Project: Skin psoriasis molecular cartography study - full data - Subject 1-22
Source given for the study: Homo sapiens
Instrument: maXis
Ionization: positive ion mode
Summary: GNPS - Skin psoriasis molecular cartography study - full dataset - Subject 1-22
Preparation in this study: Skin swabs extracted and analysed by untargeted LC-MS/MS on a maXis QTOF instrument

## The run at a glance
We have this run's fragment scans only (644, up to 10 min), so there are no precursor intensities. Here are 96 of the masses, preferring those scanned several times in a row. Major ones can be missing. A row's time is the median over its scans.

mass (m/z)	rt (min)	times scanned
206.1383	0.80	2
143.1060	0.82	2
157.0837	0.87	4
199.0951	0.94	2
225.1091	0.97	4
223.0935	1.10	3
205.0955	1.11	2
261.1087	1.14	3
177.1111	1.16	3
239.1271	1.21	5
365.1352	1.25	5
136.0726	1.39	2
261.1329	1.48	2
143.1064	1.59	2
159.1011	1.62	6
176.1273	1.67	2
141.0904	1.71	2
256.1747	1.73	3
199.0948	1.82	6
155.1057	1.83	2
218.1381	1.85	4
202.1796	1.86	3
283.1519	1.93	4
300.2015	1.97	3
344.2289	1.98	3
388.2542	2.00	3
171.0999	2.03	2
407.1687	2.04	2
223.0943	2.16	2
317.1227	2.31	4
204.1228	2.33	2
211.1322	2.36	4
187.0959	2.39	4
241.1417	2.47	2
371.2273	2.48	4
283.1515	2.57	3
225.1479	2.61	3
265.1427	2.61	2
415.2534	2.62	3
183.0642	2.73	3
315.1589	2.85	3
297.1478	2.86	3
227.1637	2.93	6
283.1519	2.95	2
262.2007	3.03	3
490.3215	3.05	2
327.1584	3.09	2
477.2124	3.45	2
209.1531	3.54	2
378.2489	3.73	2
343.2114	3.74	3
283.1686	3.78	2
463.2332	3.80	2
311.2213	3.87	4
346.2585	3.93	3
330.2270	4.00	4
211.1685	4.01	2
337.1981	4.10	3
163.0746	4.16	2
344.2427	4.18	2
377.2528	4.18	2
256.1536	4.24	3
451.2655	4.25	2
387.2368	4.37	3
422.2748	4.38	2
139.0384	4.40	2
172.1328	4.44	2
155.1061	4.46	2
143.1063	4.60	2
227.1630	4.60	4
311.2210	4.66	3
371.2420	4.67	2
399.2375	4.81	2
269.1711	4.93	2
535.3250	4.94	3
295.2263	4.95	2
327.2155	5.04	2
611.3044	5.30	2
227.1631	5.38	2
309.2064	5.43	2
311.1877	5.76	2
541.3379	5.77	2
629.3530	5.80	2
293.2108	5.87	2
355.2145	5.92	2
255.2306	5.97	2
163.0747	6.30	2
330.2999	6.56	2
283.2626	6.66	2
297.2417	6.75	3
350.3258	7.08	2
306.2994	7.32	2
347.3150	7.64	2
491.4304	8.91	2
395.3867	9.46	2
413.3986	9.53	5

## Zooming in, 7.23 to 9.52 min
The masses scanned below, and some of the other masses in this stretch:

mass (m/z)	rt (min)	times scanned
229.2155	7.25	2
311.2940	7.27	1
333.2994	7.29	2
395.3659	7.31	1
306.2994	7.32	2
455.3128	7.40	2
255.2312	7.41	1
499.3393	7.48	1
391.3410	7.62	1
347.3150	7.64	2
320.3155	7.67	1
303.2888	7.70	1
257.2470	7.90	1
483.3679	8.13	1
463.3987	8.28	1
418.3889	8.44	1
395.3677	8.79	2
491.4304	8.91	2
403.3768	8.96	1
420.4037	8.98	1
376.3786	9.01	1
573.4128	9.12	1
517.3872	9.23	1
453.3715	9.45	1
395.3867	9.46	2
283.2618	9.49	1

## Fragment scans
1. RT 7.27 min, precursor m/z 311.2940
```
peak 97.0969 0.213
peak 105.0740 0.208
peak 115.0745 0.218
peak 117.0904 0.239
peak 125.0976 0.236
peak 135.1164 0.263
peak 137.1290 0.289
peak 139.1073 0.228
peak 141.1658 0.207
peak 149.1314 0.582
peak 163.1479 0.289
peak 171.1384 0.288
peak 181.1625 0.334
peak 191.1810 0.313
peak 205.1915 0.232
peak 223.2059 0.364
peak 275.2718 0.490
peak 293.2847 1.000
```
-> Ion formula C20H39O2+; adduct and structure open. Estimated probability 1.00.

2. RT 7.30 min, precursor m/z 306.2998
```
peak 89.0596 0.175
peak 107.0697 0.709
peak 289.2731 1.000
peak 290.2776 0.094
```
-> Ion C17H40NO3+, likely [M+NH4]+ of C17H36O3; structure open. Estimated probability 0.95.
Possible structures for C17H36O3 [M+NH4]+ (probability): 2-(2-tridecoxyethoxy)ethanol, CCCCCCCCCCCCCOCCOCCO (28%); 2-[2-(11-methyldodecoxy)ethoxy]ethanol, CC(C)CCCCCCCCCCOCCOCCO (5%); CCC(C)CCCCCCCCCOCCOCCO (in silico) (3%); not listed (64%)

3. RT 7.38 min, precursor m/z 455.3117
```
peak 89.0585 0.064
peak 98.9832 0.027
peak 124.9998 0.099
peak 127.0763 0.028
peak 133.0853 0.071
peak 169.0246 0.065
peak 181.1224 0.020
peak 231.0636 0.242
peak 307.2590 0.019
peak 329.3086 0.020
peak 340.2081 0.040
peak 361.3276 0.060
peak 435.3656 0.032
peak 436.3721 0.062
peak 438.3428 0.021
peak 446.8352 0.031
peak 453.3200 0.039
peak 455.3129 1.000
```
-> Fragments with one fitting formula: 89.0585 C4H9O2+.

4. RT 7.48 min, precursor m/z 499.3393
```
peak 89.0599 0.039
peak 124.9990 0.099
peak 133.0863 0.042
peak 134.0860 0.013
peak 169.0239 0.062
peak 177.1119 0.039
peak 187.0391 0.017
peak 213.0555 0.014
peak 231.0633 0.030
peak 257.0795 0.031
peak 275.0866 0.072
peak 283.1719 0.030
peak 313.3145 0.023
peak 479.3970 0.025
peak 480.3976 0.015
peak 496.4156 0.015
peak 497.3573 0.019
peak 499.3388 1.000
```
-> Ion formula probably C24H52O8P+. Estimated probability 0.58.
Possible structures for C24H51O8P [M+H]+ (probability): CCCCCCCCCCCCCCCCOCCOCCOCCOCCOP(=O)(O)O (31%); bis[2-(2-octoxyethoxy)ethyl] hydrogen phosphate, CCCCCCCCOCCOCCOP(=O)(O)OCCOCCOCCCCCCCC (6%); bis[2-[2-(2-ethylhexoxy)ethoxy]ethyl] hydrogen phosphate, CCCCC(CC)COCCOCCOP(=O)(O)OCCOCCOCC(CC)CCCC (4%); not listed (59%)

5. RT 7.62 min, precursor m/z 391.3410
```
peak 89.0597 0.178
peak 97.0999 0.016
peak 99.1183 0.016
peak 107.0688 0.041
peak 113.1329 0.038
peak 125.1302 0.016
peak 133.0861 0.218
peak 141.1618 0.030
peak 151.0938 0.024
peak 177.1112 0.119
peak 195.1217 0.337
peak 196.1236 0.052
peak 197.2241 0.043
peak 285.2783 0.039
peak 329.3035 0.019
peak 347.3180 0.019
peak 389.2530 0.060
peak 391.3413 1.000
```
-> Ion C22H47O5+, likely [M+H]+ of C22H46O5; structure open. Estimated probability 0.98. Class: Organooxygen compounds.
Possible structures for C22H46O5 [M+H]+ (probability): 2-[2-[2-(2-tetradecoxyethoxy)ethoxy]ethoxy]ethanol, CCCCCCCCCCCCCCOCCOCCOCCOCCO (48%); not listed (52%)

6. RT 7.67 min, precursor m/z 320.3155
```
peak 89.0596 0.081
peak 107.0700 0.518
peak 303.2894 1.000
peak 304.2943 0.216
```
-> Neutral losses: NH3 to 303.2894. [M+NH4]+ of C18H38O3; a weak lead is 2-(2-tetradecoxyethoxy)ethanol, CCCCCCCCCCCCCCOCCOCCO or something close to it. Estimated probability 0.59.

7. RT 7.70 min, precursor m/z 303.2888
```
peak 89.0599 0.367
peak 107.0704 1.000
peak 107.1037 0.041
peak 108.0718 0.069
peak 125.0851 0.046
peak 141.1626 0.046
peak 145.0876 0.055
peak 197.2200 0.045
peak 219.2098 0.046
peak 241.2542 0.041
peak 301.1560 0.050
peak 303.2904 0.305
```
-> Comes out with scan 6, and the two masses fit one molecule, C18H38O3, as [M+NH4]+ there and [M+H]+ here. So this ion is probably C18H39O3+.
Possible structures for C18H38O3 [M+H]+ (probability): 2-(2-tetradecoxyethoxy)ethanol, CCCCCCCCCCCCCCOCCOCCO (52%); not listed (48%)

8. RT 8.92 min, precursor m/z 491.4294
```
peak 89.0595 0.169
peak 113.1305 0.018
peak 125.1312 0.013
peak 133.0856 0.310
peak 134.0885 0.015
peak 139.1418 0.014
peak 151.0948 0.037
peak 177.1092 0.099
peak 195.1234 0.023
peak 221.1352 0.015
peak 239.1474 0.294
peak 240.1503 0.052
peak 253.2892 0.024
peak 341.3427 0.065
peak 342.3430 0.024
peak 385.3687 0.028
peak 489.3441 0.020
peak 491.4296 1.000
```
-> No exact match. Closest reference: Laureth-5, CCCCCCCCCCCCOCCOCCOCCOCCOCCO ([M+H]+ 407.3367), shifted by +84.0939 (+C6H12). 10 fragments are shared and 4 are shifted. Likely C28H58O6, observed as [M+H]+. Likely change: C6H12 more (longer chain). The formula is firmer than the structure.

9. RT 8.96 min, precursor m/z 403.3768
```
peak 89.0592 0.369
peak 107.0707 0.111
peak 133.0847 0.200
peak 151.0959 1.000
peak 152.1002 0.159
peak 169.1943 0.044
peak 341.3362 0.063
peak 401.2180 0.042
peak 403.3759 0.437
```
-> Peaks explained: 169.1943 C12H25+, 151.0959 C6H15O4+, 107.0707 C4H11O3+. Ion C24H51O4+, likely [M+H]+ of C24H50O4; structure open. Estimated probability 0.97. Class: Organooxygen compounds.
Possible structures for C24H50O4 [M+H]+ (probability): 2-[2-(2-octadecoxyethoxy)ethoxy]ethanol, CCCCCCCCCCCCCCCCCCOCCOCCOCCO (53%); not listed (47%)

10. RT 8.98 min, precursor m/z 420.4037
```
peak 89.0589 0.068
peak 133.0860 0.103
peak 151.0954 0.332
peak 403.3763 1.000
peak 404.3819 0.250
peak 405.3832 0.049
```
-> Appears at about the same time as scan 9, and the two masses fit one molecule, C24H50O4, as [M+H]+ there and [M+NH4]+ here. Neutral losses: NH3 to 403.3763. [M+NH4]+ of C24H50O4; a weak lead is 2-[2-(2-octadecoxyethoxy)ethoxy]ethanol, CCCCCCCCCCCCCCCCCCOCCOCCOCCO or something close to it. Estimated probability 0.51.
Possible structures for C24H50O4 [M+NH4]+ (probability): 2-[2-(2-octadecoxyethoxy)ethoxy]ethanol, CCCCCCCCCCCCCCCCCCOCCOCCOCCO (40%); CC(C)CCCCCCCCCCCCCCCOCCOCCOCCO (in silico) (3%); not listed (57%)

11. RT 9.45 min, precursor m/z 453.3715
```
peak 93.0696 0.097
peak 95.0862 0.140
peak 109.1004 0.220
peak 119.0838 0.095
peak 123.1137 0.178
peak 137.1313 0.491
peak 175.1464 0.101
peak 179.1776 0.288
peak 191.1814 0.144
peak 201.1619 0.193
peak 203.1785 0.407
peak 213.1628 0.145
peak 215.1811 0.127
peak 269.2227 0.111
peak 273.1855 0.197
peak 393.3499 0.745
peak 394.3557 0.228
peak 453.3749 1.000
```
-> Fragment formulas: 393.3499 C29H45+, 137.1313 C10H17+. Ion formula C31H49O2+; adduct and structure open. Estimated probability 0.95.

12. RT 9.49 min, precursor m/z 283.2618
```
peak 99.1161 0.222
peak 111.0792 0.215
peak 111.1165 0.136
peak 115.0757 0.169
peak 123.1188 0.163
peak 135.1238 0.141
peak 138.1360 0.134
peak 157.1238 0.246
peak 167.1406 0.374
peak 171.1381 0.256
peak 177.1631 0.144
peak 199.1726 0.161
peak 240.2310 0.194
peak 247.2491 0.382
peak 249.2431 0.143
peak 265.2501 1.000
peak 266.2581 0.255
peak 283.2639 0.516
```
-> Neutral losses: H2O to 265.2501. Tentatively the lipid FA 18:1 (C18H34O2, [M+H]+).

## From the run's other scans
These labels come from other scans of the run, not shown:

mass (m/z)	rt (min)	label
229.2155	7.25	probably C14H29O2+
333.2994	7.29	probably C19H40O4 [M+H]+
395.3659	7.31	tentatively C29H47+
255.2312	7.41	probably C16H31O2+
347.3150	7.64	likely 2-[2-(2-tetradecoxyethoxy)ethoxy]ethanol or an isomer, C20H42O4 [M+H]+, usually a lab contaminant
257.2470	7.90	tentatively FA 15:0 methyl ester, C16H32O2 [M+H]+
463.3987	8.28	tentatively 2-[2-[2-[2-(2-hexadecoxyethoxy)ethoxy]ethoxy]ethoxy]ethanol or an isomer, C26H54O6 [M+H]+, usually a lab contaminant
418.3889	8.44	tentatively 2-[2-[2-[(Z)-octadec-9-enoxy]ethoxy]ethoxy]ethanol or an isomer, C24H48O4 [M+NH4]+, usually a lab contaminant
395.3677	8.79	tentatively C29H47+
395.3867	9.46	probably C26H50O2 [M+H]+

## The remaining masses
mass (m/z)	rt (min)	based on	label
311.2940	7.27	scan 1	C20H39O2+
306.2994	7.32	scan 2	probably C17H36O3 [M+NH4]+
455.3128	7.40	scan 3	not assigned
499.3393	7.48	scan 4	tentatively C24H52O8P+
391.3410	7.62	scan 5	probably C22H46O5 [M+H]+
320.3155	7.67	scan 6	tentatively 2-(2-tetradecoxyethoxy)ethanol or an isomer, C18H38O3 [M+NH4]+, usually a lab contaminant
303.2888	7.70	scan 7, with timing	probably [M+H]+ of the molecule that gives 320.3155 (tentatively 2-(2-tetradecoxyethoxy)ethanol or an isomer), usually a lab contaminant
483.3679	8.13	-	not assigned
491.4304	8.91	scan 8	probably C28H58O6 [M+H]+
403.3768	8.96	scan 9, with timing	probably [M+H]+ of the molecule that gives 420.4037 (tentatively 2-[2-(2-octadecoxyethoxy)ethoxy]ethanol or an isomer), usually a lab contaminant
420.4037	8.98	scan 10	tentatively 2-[2-(2-octadecoxyethoxy)ethoxy]ethanol or an isomer, C24H50O4 [M+NH4]+, usually a lab contaminant
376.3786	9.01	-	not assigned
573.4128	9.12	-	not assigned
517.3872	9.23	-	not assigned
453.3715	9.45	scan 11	C31H49O2+
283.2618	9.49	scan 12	tentatively FA 18:1, C18H34O2 [M+H]+

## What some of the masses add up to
- At 7.67 min, 2 masses probably come from one molecule, tentatively 2-(2-tetradecoxyethoxy)ethanol or an isomer (C18H38O3), usually a lab contaminant: 320.3155 [M+NH4]+ and 303.2888 [M+H]+.
- At 8.98 min, 2 masses probably come from one molecule, tentatively 2-[2-(2-octadecoxyethoxy)ethoxy]ethanol or an isomer (C24H50O4), usually a lab contaminant: 420.4037 [M+NH4]+ and 403.3768 [M+H]+.